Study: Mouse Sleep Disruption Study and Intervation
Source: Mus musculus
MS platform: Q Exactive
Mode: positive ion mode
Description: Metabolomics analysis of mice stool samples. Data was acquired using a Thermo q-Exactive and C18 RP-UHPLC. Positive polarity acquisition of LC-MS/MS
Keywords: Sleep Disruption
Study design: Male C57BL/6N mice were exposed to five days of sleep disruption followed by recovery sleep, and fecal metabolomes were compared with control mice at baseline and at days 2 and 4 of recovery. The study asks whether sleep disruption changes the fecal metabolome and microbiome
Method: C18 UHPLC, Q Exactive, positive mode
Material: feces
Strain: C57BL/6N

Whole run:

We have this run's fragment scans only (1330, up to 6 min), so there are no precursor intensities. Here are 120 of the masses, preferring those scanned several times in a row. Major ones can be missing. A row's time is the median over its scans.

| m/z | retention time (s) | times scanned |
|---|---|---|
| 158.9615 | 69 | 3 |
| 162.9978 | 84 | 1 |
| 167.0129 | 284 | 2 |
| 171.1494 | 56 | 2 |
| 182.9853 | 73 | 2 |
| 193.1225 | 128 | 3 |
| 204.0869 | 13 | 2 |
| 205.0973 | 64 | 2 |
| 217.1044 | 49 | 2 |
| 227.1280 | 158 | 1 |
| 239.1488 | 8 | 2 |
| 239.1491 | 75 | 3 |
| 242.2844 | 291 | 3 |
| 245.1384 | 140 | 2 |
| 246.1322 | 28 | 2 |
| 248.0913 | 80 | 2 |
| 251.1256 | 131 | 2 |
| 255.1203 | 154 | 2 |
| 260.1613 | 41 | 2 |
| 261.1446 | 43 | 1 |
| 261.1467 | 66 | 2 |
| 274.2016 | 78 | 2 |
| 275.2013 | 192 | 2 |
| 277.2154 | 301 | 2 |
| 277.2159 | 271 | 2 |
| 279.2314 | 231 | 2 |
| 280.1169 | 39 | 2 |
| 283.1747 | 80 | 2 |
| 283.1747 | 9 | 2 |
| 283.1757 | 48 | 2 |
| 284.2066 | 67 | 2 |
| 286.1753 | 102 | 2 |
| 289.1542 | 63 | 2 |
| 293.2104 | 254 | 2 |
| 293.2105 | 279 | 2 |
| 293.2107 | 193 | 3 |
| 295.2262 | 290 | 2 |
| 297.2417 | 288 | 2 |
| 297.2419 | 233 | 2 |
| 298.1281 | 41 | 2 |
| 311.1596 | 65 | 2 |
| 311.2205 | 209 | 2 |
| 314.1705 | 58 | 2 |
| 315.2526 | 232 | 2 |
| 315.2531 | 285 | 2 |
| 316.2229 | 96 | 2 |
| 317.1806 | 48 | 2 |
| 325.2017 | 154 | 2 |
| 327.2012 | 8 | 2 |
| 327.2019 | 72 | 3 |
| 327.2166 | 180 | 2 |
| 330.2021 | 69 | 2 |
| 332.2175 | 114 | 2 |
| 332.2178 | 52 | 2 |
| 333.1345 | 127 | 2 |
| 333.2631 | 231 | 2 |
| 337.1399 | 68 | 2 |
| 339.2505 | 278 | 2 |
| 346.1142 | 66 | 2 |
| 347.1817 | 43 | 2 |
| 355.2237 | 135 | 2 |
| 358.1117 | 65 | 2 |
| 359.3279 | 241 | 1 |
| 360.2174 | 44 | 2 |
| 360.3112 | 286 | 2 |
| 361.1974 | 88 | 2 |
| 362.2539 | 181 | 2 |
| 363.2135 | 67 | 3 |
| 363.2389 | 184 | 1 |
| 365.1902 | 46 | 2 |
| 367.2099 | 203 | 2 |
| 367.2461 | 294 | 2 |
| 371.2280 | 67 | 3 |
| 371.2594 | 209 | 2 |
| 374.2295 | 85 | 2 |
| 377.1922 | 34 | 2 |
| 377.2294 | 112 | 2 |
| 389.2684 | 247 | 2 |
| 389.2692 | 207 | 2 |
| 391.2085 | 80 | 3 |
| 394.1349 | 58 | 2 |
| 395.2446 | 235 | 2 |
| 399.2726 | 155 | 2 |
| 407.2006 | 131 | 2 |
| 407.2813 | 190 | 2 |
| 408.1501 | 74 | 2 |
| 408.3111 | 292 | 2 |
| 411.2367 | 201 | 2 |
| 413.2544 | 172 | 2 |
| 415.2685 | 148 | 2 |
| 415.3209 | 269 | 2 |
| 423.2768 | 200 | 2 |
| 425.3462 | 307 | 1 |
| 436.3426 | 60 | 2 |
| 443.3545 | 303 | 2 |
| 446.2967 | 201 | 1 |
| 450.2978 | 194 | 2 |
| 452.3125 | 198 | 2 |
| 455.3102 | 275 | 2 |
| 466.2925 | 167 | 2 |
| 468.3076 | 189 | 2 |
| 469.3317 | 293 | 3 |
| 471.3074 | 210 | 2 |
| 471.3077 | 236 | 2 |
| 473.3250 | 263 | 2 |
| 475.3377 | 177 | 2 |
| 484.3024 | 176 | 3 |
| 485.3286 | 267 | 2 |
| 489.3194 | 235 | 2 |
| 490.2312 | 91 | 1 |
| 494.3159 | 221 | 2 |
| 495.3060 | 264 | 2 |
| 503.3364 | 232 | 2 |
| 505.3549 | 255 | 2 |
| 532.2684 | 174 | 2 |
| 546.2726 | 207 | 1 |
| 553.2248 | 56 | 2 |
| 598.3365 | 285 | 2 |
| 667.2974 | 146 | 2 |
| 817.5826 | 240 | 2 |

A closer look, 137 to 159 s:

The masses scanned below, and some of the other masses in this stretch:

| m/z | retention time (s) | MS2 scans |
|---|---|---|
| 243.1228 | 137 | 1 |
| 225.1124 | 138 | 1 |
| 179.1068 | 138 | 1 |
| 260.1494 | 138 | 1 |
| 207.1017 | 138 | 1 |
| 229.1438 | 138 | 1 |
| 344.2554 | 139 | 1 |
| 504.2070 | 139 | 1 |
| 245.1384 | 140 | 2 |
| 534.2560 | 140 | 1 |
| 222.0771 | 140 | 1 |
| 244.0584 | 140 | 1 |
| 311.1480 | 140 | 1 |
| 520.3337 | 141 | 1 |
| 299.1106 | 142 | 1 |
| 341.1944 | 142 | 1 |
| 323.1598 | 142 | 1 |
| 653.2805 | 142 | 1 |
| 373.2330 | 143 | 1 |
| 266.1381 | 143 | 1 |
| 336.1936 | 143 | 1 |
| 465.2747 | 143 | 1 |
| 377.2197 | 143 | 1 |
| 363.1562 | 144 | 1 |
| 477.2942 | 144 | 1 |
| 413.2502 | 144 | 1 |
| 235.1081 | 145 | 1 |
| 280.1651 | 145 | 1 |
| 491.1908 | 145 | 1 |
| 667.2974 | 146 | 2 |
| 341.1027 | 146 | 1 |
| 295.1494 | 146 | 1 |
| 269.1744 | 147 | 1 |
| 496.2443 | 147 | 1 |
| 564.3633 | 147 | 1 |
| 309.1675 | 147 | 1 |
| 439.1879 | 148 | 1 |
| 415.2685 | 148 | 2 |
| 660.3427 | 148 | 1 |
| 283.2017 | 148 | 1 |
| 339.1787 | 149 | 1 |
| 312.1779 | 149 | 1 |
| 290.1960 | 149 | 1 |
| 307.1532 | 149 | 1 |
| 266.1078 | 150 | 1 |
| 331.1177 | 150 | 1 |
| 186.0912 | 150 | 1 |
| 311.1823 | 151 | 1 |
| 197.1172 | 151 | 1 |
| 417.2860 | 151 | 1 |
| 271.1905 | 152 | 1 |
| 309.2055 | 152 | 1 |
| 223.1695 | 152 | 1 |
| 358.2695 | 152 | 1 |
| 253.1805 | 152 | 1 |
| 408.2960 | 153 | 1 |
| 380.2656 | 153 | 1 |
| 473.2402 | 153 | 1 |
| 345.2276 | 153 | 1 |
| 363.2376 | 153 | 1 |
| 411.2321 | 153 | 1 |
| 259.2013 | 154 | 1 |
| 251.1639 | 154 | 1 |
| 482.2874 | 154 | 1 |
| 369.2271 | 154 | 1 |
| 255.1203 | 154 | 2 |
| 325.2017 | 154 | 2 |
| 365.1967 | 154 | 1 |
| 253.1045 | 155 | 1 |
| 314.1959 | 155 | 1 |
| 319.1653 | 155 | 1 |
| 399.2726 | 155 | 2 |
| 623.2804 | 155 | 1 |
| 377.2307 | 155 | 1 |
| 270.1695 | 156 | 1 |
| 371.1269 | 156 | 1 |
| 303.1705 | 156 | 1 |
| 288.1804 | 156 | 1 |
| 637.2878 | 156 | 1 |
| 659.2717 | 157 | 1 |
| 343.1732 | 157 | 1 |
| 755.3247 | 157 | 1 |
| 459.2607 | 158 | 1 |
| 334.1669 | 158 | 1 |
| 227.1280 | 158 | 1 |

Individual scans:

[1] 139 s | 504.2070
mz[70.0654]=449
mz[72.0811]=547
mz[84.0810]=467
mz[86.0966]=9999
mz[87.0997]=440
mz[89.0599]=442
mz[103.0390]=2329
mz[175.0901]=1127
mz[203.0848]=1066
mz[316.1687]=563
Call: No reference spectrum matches. Formula: undetermined. Low-mass fragments fit 103.0390 C4H7O3+, 86.0966 C5H12N+, 72.0811 C4H10N+. Commonly read as 86.0966 (leucine or isoleucine immonium), though other structures fit.

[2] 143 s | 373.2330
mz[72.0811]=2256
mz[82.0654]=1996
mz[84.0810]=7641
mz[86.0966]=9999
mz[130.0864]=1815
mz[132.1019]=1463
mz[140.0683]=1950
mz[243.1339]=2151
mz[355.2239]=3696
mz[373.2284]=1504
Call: Ion formula probably C18H33N2O6+. (p = 0.68).
Peak assignments:
- 72.0811: C4H10N+
- 82.0654: C5H8N+
- 84.0810: C5H10N+
- 86.0966: C5H12N+
- 130.0864: C6H12NO2+
- 132.1019: C6H14NO2+
- 243.1339: C11H19N2O4+
- 355.2239: C18H31N2O5+ (loss of H2O)

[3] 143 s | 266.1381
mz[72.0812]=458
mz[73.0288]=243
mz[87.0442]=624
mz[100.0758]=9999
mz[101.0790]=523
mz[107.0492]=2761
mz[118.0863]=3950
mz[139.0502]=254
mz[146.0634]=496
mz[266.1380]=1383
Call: The ion is C14H20NO4+. (p = 1.00).
Peak assignments:
- 72.0812: C4H10N+
- 87.0442: C4H7O2+
- 100.0758: C5H10NO+
- 107.0492: C7H7O+
- 118.0863: C5H12NO2+
- 266.1380: C14H20NO4+ (precursor)

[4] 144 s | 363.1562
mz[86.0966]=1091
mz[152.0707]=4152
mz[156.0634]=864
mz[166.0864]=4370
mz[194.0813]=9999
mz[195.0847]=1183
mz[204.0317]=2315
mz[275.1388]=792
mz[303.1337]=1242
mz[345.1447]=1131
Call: Ion formula probably C18H23N2O6+. (p = 0.50).
Peak assignments:
- 86.0966: C5H12N+
- 152.0707: C8H10NO2+
- 166.0864: C9H12NO2+
- 194.0813: C10H12NO3+
- 275.1388: C15H19N2O3+ (loss of C3H4O3)
- 303.1337: C16H19N2O4+ (loss of C2H4O2)
- 345.1447: C18H21N2O5+ (loss of H2O)

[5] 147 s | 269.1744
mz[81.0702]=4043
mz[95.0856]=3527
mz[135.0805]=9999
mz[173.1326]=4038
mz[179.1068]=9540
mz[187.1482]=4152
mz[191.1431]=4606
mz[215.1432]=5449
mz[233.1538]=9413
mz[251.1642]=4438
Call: Likely formula C15H24O4 ([M+H]+, ion C15H25O4+). (p = 0.87).
Candidates for C15H24O4 [M+H]+, with the chance of each:
- 10% Deoxydihydro-artemisinin, CC1CCC2C(C)C(O)OC3OC4(C)CCC1C32O4
- 3% CC1CCC2C(C)COC3OC4(C)CCC1C32OO4
- 87% none of these
Peak assignments:
- 81.0702: C6H9+
- 95.0856: C7H11+
- 135.0805: C9H11O+
- 173.1326: C13H17+
- 179.1068: C11H15O2+ (loss of C4H10O2)
- 187.1482: C14H19+
- 191.1431: C13H19O+ (loss of C2H6O3)
- 215.1432: C15H19O+ (loss of 3 H2O)
- 233.1538: C15H21O2+ (loss of 2 H2O)
- 251.1642: C15H23O3+ (loss of H2O)

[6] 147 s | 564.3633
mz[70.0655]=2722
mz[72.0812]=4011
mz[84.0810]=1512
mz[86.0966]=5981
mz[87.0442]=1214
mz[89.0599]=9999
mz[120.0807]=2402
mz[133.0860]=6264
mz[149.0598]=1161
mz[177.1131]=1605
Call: The ion is C24H54NO13+. (p = 1.00). Class: Organooxygen compounds.
Peak assignments:
- 87.0442: C4H7O2+
- 89.0599: C4H9O2+
- 133.0860: C6H13O3+
- 149.0598: C9H9O2+
- 177.1131: C8H17O4+

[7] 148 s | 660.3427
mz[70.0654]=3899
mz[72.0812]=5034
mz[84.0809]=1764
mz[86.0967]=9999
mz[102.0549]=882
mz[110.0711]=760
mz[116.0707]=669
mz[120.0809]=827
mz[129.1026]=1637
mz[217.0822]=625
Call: Ion formula probably C32H47N6O9+. What was isolated is the M+1 isotope of that ion. (p = 0.53)

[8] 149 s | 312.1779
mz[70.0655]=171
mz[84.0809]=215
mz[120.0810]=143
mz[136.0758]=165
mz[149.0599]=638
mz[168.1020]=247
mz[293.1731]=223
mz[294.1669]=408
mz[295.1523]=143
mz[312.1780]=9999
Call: Likely formula C14H27NO5 ([M+Na]+, ion C14H27NNaO5+). This ion alone may not settle the call. (p = 0.91).
Peak assignments:
- 70.0655: C4H8N+
- 84.0809: C5H10N+
- 120.0810: C8H10N+
- 136.0758: C8H10NO+
- 149.0599: C9H9O2+
- 168.1020: C9H14NO2+
- 294.1669: C14H25NNaO4+ (loss of H2O)
- 295.1523: C14H24NaO5+ (loss of NH3)
- 312.1780: C14H27NNaO5+ (precursor)

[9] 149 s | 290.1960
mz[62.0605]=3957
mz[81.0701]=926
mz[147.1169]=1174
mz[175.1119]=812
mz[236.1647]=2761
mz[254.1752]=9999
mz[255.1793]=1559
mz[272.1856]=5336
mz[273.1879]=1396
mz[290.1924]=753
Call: Comes out with scan 8, and the two masses fit one molecule, C14H27NO5, as [M+Na]+ there and [M+H]+ here. The ion is then C14H28NO5+.
Peak assignments:
- 62.0605: C2H8NO+
- 81.0701: C6H9+
- 147.1169: C11H15+
- 175.1119: C12H15O+
- 236.1647: C14H22NO2+ (loss of 3 H2O)
- 254.1752: C14H24NO3+ (loss of 2 H2O)
- 272.1856: C14H26NO4+ (loss of H2O)

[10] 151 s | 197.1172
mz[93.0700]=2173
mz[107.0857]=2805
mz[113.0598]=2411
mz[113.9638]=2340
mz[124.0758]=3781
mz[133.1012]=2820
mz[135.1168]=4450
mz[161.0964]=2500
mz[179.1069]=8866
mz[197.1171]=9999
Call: [M+H]+ of C11H16O3, probably Loliolide, CC1(C)CC(O)CC2(C)OC(=O)C=C12. (p = 0.79). Class: Benzofurans.
Candidates for C11H16O3 [M+H]+, with the chance of each:
- 79% Loliolide, CC1(C)CC(O)CC2(C)OC(=O)C=C12
- 21% none of these
Peak assignments:
- 93.0700: C7H9+
- 107.0857: C8H11+ (loss of C3H6O3)
- 113.0598: C6H9O2+ (loss of C5H8O)
- 133.1012: C10H13+ (loss of CH2O2 + H2O)
- 135.1168: C10H15+ (loss of CH2O3)
- 161.0964: C11H13O+ (loss of 2 H2O)
- 179.1069: C11H15O2+ (loss of H2O)
- 197.1171: C11H17O3+ (precursor)

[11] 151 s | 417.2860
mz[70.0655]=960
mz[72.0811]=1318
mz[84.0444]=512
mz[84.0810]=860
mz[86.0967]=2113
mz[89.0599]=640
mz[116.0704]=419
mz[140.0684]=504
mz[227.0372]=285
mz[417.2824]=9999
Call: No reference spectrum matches. Ranked ion formulas (unconfirmed): C23H37N4O3+ 0.31. Low-mass fragments fit 116.0704 C5H10NO2+, 89.0599 C4H9O2+, 86.0967 C5H12N+, 84.0810 C5H10N+, 84.0444 C4H6NO+, 72.0811 C4H10N+, 70.0655 C4H8N+. Commonly read as 89.0599 (polyethylene glycol unit), 86.0967 (leucine or isoleucine immonium), 84.0810 (lysine or pipecolate immonium), though other structures fit.

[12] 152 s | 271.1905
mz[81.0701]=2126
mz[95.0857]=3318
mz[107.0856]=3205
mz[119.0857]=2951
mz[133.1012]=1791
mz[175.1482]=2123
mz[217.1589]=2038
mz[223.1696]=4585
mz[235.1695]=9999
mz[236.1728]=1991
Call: Likely formula C15H26O4 ([M+H]+, ion C15H27O4+). (p = 0.90).
Candidates for C15H26O4 [M+H]+, with the chance of each:
- 5% CC1CCC2C(C)(C)CC(C)(CO)C2(O)C1C(=O)O
- 5% CC1(CO)C(O)CCC2(C)C1CCCC21OCCO1
- 90% none of these
Peak assignments:
- 81.0701: C6H9+
- 95.0857: C7H11+
- 107.0856: C8H11+
- 119.0857: C9H11+
- 133.1012: C10H13+
- 175.1482: C13H19+
- 217.1589: C15H21O+ (loss of 3 H2O)
- 223.1696: C14H23O2+ (loss of CH4O2)
- 235.1695: C15H23O2+ (loss of 2 H2O)

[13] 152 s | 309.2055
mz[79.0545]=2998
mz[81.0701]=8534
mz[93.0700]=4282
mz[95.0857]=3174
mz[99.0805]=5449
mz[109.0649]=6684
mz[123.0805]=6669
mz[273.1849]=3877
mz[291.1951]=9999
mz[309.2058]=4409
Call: The ion is C18H29O4+. (p = 1.00).
Peak assignments:
- 79.0545: C6H7+
- 81.0701: C6H9+
- 93.0700: C7H9+
- 95.0857: C7H11+
- 99.0805: C6H11O+
- 109.0649: C7H9O+
- 123.0805: C8H11O+
- 273.1849: C18H25O2+ (loss of 2 H2O)
- 291.1951: C18H27O3+ (loss of H2O)
- 309.2058: C18H29O4+ (precursor)

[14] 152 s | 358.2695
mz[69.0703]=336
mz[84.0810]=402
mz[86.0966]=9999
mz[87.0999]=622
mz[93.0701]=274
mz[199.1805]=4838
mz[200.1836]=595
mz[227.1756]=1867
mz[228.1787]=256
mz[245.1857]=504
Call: Likely formula C18H35N3O4 ([M+H]+, ion C18H36N3O4+). (p = 0.98).
Candidates for C18H35N3O4 [M+H]+, with the chance of each:
- 15% Leu-leu-leu, CC(C)CC(N)C(=O)NC(CC(C)C)C(=O)NC(CC(C)C)C(=O)O
- 4% Ile-Ile-Ile, CCC(C)C(N)C(=O)NC(C(=O)NC(C(=O)O)C(C)CC)C(C)CC
- 81% none of these
Peak assignments:
- 84.0810: C5H10N+
- 86.0966: C5H12N+
- 199.1805: C11H23N2O+
- 227.1756: C12H23N2O2+
- 245.1857: C12H25N2O3+

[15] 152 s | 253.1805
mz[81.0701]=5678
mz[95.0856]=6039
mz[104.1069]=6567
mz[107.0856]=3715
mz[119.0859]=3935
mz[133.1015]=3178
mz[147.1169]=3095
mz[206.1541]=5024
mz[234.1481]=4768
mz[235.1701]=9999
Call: Appears at about the same time as scan 12, and together they fit one molecule, C15H26O4, as [M+H]+ there and [M+H-H2O]+ here. From this scan alone: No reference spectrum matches. Formula: undetermined. Neutral losses: H2O to 235.1701. Low-mass fragments fit 147.1169 C11H15+, 133.1015 C10H13+, 119.0859 C9H11+, 107.0856 C8H11+, 104.1069 C5H14NO+, 95.0856 C7H11+, 81.0701 C6H9+. Commonly read as 104.1069 (choline), though other structures fit.

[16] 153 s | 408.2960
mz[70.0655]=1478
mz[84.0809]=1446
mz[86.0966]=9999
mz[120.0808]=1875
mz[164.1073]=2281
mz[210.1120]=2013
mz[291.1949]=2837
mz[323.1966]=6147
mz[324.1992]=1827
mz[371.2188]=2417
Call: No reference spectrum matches. Formula: undetermined. Low-mass fragments fit 164.1073 C10H14NO+, 120.0808 C8H10N+, 86.0966 C5H12N+, 84.0809 C5H10N+, 70.0655 C4H8N+. Commonly read as 120.0808 (phenylalanine immonium), 86.0966 (leucine or isoleucine immonium), though other structures fit.

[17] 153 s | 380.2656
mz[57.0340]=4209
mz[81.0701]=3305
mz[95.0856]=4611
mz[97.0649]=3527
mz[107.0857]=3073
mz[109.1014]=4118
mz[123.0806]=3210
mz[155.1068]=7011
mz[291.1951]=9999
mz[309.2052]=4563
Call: Ion formula probably C18H38NO7+. (p = 0.78).
Peak assignments:
- 57.0340: C3H5O+
- 81.0701: C6H9+
- 95.0856: C7H11+
- 97.0649: C6H9O+
- 107.0857: C8H11+
- 109.1014: C8H13+
- 123.0806: C8H11O+
- 155.1068: C9H15O2+
- 291.1951: C18H27O3+
- 309.2052: C18H29O4+

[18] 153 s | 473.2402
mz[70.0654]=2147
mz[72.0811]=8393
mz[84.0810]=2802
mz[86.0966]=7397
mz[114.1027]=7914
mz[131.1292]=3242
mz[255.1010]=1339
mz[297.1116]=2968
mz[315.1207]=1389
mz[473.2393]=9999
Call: Likely formula C24H32N4O6 ([M+H]+, ion C24H33N4O6+). A better scan would help confirm this. (p = 0.85).
Peak assignments:
- 70.0654: C4H8N+
- 72.0811: C4H10N+
- 84.0810: C5H10N+
- 86.0966: C5H12N+
- 114.1027: C5H12N3+
- 131.1292: C5H15N4+
- 255.1010: C16H15O3+
- 297.1116: C18H17O4+
- 315.1207: C16H17N3O4+•
- 473.2393: C24H33N4O6+ (precursor)

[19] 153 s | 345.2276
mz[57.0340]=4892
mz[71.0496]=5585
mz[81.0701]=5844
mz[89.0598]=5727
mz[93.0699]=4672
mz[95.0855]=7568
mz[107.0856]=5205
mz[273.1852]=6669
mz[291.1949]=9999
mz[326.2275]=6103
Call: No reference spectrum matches. Formula: undetermined. Neutral losses: 3 H2O to 291.1949. Low-mass fragments fit 107.0856 C8H11+, 95.0855 C7H11+, 93.0699 C7H9+, 89.0598 C4H9O2+, 81.0701 C6H9+, 71.0496 C4H7O+, 57.0340 C3H5O+. Commonly read as 89.0598 (polyethylene glycol unit), though other structures fit.

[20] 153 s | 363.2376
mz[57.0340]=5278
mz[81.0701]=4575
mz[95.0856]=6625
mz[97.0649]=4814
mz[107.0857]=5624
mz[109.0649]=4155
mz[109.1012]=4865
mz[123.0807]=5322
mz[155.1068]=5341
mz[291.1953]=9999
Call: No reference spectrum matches. Formula: undetermined. Low-mass fragments fit 155.1068 C9H15O2+, 123.0807 C8H11O+, 109.1012 C8H13+, 109.0649 C7H9O+, 107.0857 C8H11+, 97.0649 C6H9O+, 95.0856 C7H11+, 81.0701 C6H9+, 57.0340 C3H5O+.

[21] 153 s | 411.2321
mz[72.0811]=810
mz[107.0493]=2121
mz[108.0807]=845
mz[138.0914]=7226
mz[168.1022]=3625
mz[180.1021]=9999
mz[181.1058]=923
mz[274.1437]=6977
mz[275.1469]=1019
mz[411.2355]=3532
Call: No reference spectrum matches. Ranked ion formulas (unconfirmed): C21H35N2O4S+ 0.11. Low-mass fragments fit 138.0914 C8H12NO+, 108.0807 C7H10N+, 107.0493 C7H7O+, 72.0811 C4H10N+.

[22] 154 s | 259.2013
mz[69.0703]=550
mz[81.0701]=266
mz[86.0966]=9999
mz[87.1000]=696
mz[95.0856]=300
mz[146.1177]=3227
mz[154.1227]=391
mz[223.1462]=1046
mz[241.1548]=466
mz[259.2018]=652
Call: Tentatively Leu-leu-ome, COC(=O)C(CC(C)C)NC(=O)C(N)CC(C)C or a related isomer (C13H26N2O3, [M+H]+). (p = 0.51). Class: Carboxylic acids and derivatives.
Peak assignments:
- 69.0703: C5H9+
- 86.0966: C5H12N+
- 146.1177: C7H16NO2+
- 259.2018: C13H27N2O3+ (precursor)

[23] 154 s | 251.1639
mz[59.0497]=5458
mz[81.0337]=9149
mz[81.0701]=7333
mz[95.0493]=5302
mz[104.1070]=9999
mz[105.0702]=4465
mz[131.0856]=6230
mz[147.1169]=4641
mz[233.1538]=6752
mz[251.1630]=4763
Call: The ion is C15H23O3+. (p = 1.00).
Candidates for C15H22O3 [M+H]+, with the chance of each:
- 19% 11-(furan-2-yl)undec-9-enoic acid, O=C(O)CCCCCCCC=CCc1ccco1
- 81% none of these
Peak assignments:
- 59.0497: C3H7O+
- 81.0337: C5H5O+
- 81.0701: C6H9+
- 95.0493: C6H7O+
- 105.0702: C8H9+
- 131.0856: C10H11+
- 147.1169: C11H15+
- 233.1538: C15H21O2+ (loss of H2O)
- 251.1630: C15H23O3+ (precursor)

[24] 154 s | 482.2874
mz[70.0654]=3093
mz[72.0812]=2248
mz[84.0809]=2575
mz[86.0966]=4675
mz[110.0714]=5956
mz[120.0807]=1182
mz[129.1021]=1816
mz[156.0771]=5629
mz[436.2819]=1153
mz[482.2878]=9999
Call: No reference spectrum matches. Ranked ion formulas (unconfirmed): C24H40N3O7+ 0.55. Top candidate: [M+H]+ of C24H39N3O7. If C24H40N3O7+: assigned product ions: 436.2819 C23H38N3O5+, 156.0771 C6H10N3O2+, 129.1021 C6H13N2O+, 120.0807 C8H10N+, 110.0714 C5H8N3+, 86.0966 C5H12N+, 84.0809 C5H10N+, 72.0812 C4H10N+, 70.0654 C4H8N+. Neutral losses: CH2O2 to 436.2819.

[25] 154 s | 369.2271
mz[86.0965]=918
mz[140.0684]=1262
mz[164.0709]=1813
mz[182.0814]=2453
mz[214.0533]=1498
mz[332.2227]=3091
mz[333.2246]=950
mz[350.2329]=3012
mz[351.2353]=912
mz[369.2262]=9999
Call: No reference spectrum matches. Formula: undetermined. Low-mass fragments fit 86.0965 C5H12N+. Commonly read as 86.0965 (leucine or isoleucine immonium), though other structures fit.

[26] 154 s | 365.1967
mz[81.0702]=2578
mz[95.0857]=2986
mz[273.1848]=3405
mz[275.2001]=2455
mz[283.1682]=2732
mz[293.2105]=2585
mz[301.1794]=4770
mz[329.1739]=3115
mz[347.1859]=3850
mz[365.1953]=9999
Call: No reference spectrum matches. Ranked ion formulas (unconfirmed): C21H25N4O2+ 0.25. Neutral losses: H2O to 347.1859. Low-mass fragments fit 95.0857 C7H11+, 81.0702 C6H9+.

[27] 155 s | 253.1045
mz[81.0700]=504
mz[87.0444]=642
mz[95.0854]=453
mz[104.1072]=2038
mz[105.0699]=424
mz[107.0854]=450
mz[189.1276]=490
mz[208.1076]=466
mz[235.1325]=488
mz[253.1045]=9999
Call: Ion formula probably C11H18NaO5+. (p = 0.60).
Peak assignments:
- 81.0700: C6H9+
- 87.0444: C4H7O2+
- 95.0854: C7H11+
- 105.0699: C8H9+
- 107.0854: C8H11+
- 253.1045: C11H18NaO5+ (precursor)

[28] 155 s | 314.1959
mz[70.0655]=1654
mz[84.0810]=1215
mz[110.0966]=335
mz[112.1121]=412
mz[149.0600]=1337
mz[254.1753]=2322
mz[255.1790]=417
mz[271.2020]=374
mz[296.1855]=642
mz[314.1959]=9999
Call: Ion formula probably C16H28NO5+. This spectrum alone may not be enough to confirm it. (p = 0.60).
Peak assignments:
- 149.0600: C9H9O2+
- 254.1753: C14H24NO3+ (loss of C2H4O2)
- 296.1855: C16H26NO4+ (loss of H2O)
- 314.1959: C16H28NO5+ (precursor)

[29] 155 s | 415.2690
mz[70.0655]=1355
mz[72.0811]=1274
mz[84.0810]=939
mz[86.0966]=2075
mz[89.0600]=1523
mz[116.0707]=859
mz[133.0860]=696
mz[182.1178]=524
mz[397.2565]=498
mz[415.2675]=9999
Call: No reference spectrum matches. Formula: undetermined. Low-mass fragments fit 133.0860 C6H13O3+, 116.0707 C5H10NO2+, 89.0600 C4H9O2+, 86.0966 C5H12N+, 84.0810 C5H10N+, 72.0811 C4H10N+, 70.0655 C4H8N+. Commonly read as 133.0860 (polyethylene glycol unit), 89.0600 (polyethylene glycol unit), 86.0966 (leucine or isoleucine immonium), though other structures fit.

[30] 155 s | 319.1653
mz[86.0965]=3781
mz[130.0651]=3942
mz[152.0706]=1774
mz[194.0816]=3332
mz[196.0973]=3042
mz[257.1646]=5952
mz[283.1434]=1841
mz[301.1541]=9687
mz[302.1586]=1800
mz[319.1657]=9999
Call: Likely formula C17H22N2O4 ([M+H]+, ion C17H23N2O4+). A better scan would help confirm this. (p = 0.86).
Peak assignments:
- 86.0965: C5H12N+
- 130.0651: C9H8N+
- 152.0706: C8H10NO2+
- 194.0816: C10H12NO3+
- 196.0973: C10H14NO3+
- 257.1646: C16H21N2O+ (loss of CH2O3)
- 283.1434: C17H19N2O2+ (loss of 2 H2O)
- 301.1541: C17H21N2O3+ (loss of H2O)
- 319.1657: C17H23N2O4+ (precursor)

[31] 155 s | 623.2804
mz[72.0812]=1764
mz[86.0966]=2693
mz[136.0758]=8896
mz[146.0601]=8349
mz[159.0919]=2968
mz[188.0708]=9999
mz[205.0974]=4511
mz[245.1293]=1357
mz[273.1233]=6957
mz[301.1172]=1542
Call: Ion formula probably C31H39N6O8+. (p = 0.76).
Peak assignments:
- 72.0812: C4H10N+
- 86.0966: C5H12N+
- 136.0758: C8H10NO+
- 146.0601: C9H8NO+
- 159.0919: C10H11N2+
- 188.0708: C11H10NO2+
- 205.0974: C11H13N2O2+
- 245.1293: C14H17N2O2+
- 273.1233: C15H17N2O3+

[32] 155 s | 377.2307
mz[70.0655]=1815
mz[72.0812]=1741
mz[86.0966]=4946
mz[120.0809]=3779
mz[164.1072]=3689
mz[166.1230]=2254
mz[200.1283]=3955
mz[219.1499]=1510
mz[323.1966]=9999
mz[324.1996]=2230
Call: Likely formula C17H32N2O7 ([M+H]+, ion C17H33N2O7+). (p = 0.87).
Peak assignments:
- 70.0655: C4H8N+
- 72.0812: C4H10N+
- 86.0966: C5H12N+
- 120.0809: C8H10N+
- 164.1072: C10H14NO+
- 166.1230: C10H16NO+
- 200.1283: C10H18NO3+
- 323.1966: C17H27N2O4+ (loss of 3 H2O)

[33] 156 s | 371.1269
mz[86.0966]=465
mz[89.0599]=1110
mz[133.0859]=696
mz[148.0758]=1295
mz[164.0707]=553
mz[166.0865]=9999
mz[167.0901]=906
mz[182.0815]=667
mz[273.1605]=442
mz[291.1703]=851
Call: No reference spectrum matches. Ranked ion formulas (unconfirmed): C16H23N2O6S+ 0.60. Top candidate: [M+H]+ of C16H22N2O6S. If C16H23N2O6S+: fragment formulas: 291.1703 C16H23N2O3+, 273.1605 C16H21N2O2+, 182.0815 C9H12NO3+, 166.0865 C9H12NO2+, 164.0707 C9H10NO2+, 148.0758 C9H10NO+, 133.0859 C6H13O3+, 89.0599 C4H9O2+, 86.0966 C5H12N+.

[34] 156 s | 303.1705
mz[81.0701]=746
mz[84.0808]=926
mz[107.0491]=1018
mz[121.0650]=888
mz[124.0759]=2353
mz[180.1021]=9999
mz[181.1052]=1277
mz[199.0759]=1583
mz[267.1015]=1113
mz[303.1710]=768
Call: The ion is C17H23N2O3+. A better scan would help confirm this. (p = 0.97).
Peak assignments:
- 81.0701: C6H9+
- 84.0808: C5H10N+
- 107.0491: C7H7O+
- 121.0650: C8H9O+
- 124.0759: C7H10NO+
- 180.1021: C10H14NO2+
- 199.0759: C13H11O2+
- 303.1710: C17H23N2O3+ (precursor)

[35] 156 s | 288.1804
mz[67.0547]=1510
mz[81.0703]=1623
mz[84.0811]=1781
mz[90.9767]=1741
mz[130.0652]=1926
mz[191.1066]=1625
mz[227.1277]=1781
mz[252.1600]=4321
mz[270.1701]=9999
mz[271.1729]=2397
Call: Likely formula C14H25NO5 ([M+H]+, ion C14H26NO5+). (p = 0.93).
Candidates for C14H25NO5 [M+H]+, with the chance of each:
- 31% O=C(O)CCCCCCCC(=O)CCC(=O)NCCO
- 69% none of these
Peak assignments:
- 67.0547: C5H7+
- 81.0703: C6H9+
- 84.0811: C5H10N+
- 130.0652: C9H8N+
- 191.1066: C12H15O2+
- 227.1277: C12H19O4+ (loss of C2H7NO)
- 252.1600: C14H22NO3+ (loss of 2 H2O)
- 270.1701: C14H24NO4+ (loss of H2O)

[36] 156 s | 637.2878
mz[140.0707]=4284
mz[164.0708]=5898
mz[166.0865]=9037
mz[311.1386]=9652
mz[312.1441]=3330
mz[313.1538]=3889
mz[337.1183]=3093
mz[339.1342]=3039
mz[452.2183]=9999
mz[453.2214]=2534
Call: Ion formula probably C33H41N4O9+. (p = 0.74).
Peak assignments:
- 140.0707: C7H10NO2+
- 164.0708: C9H10NO2+
- 166.0865: C9H12NO2+
- 311.1386: C18H19N2O3+
- 313.1538: C18H21N2O3+
- 337.1183: C19H17N2O4+
- 339.1342: C19H19N2O4+
- 452.2183: C25H30N3O5+

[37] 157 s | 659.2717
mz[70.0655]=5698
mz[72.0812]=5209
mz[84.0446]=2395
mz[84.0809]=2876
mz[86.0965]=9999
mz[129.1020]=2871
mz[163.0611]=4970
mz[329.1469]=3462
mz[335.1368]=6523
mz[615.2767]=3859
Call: Ion formula probably C33H40N4NaO9+. This ion alone may not settle the call. (p = 0.71).
Peak assignments:
- 70.0655: C4H8N+
- 72.0812: C4H10N+
- 84.0446: C4H6NO+
- 84.0809: C5H10N+
- 86.0965: C5H12N+
- 129.1020: C6H13N2O+
- 615.2767: C32H40N4NaO7+ (loss of CO2)

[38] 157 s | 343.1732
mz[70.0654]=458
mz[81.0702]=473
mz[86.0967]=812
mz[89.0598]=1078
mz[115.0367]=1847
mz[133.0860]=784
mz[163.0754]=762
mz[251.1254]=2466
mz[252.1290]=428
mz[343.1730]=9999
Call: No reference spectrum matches. Formula: undetermined. Low-mass fragments fit 89.0598 C4H9O2+, 86.0967 C5H12N+, 81.0702 C6H9+, 70.0654 C4H8N+. Commonly read as 89.0598 (polyethylene glycol unit), 86.0967 (leucine or isoleucine immonium), 70.0654 (proline immonium), though other structures fit.

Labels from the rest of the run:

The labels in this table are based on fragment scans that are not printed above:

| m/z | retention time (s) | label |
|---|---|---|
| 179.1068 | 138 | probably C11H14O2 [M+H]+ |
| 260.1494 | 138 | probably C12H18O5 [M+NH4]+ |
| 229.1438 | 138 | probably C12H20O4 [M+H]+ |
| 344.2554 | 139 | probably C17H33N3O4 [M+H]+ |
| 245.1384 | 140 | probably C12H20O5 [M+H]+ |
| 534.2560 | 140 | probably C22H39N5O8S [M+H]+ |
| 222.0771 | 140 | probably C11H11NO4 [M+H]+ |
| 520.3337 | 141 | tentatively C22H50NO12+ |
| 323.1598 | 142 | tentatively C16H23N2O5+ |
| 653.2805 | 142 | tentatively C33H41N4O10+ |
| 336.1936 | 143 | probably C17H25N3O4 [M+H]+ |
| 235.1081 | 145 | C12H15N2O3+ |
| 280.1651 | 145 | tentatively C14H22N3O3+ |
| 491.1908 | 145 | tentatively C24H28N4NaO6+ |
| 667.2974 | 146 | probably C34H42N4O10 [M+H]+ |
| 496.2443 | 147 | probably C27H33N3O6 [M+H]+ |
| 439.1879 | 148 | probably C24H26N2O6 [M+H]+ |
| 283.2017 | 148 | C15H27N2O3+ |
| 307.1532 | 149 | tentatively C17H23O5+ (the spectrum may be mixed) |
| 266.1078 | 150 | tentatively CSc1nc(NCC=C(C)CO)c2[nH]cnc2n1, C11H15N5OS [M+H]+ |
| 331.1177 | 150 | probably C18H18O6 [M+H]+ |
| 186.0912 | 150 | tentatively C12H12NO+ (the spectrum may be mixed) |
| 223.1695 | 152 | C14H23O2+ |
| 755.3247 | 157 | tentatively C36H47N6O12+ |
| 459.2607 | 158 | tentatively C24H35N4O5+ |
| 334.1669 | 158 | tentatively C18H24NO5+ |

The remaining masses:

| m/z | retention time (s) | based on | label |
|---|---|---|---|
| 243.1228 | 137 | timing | probably [M+H]+ of the molecule that gives 260.1494 (C12H18O5) |
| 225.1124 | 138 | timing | probably [M+H-H2O]+ of the molecule that gives 260.1494 (C12H18O5) |
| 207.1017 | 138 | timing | probably [M+H-2H2O]+ of the molecule that gives 260.1494 (C12H18O5) |
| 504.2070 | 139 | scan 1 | unknown |
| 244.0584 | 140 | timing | probably [M+Na]+ of the molecule that gives 222.0771 (C11H11NO4) |
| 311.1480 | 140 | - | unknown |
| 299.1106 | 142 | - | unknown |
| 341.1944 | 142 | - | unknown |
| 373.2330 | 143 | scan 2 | tentatively C18H33N2O6+ |
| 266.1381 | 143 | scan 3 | C14H20NO4+ |
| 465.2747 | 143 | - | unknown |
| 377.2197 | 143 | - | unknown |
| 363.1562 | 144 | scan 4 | tentatively C18H23N2O6+ |
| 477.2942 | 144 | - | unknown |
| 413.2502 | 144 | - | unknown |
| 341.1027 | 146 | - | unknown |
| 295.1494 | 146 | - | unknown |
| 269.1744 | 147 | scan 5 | probably C15H24O4 [M+H]+ |
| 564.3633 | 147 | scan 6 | C24H54NO13+ |
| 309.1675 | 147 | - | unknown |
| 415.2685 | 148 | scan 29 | unknown |
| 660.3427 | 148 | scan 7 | perhaps an isotope peak of C32H47N6O9+ |
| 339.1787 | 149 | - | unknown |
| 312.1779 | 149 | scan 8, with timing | probably [M+Na]+ of the molecule that gives 290.1960 (C14H27NO5) |
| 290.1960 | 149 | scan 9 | probably C14H27NO5 [M+H]+ |
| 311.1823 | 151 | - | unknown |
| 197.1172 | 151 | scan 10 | likely Loliolide, C11H16O3 [M+H]+ |
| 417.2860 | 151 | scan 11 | unknown |
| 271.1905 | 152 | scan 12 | probably C15H26O4 [M+H]+ |
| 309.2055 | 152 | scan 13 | C18H29O4+ |
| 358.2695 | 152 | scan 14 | probably C18H35N3O4 [M+H]+ |
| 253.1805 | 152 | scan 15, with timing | probably [M+H-H2O]+ of the molecule that gives 271.1905 (C15H26O4) |
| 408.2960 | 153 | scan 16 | unknown |
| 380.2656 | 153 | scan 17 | tentatively C18H38NO7+ |
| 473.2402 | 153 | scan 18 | probably C24H32N4O6 [M+H]+ |
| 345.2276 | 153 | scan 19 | unknown |
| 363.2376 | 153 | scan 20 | unknown |
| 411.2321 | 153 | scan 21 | unknown |
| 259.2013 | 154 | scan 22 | tentatively Leu-leu-ome or an isomer, C13H26N2O3 [M+H]+ |
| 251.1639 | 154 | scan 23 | C15H23O3+ |
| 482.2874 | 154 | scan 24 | unknown |
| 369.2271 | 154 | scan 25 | unknown |
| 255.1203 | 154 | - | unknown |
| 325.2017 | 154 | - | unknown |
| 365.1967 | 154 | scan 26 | unknown |
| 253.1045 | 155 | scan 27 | tentatively C11H18NaO5+ |
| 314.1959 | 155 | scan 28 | tentatively C16H28NO5+ |
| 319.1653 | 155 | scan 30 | probably C17H22N2O4 [M+H]+ |
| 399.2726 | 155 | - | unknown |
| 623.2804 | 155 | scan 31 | tentatively C31H39N6O8+ |
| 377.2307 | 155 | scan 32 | probably C17H32N2O7 [M+H]+ |
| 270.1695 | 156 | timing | probably [M+H-H2O]+ of the molecule that gives 288.1804 (C14H25NO5) |
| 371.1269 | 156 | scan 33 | unknown |
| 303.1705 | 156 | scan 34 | probably C17H23N2O3+ |
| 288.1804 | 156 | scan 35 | probably C14H25NO5 [M+H]+ |
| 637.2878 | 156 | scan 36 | tentatively C33H41N4O9+ |
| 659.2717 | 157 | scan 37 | tentatively C33H40N4NaO9+ |
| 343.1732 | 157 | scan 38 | unknown |
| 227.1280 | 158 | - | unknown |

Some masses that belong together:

- At 138 s, 4 masses probably come from one molecule, C12H18O5: 260.1494 [M+NH4]+, 243.1228 [M+H]+, 225.1124 [M+H-H2O]+ and 207.1017 [M+H-2H2O]+.
- At 140 s, 2 masses probably come from one molecule, C11H11NO4: 222.0771 [M+H]+ and 244.0584 [M+Na]+.
- At 149 s, 2 masses probably come from one molecule, C14H27NO5: 290.1960 [M+H]+ and 312.1779 [M+Na]+.
- At 152 s, 2 masses probably come from one molecule, C15H26O4: 271.1905 [M+H]+ and 253.1805 [M+H-H2O]+.
- At 156 s, 2 masses probably come from one molecule, C14H25NO5: 288.1804 [M+H]+ and 270.1695 [M+H-H2O]+.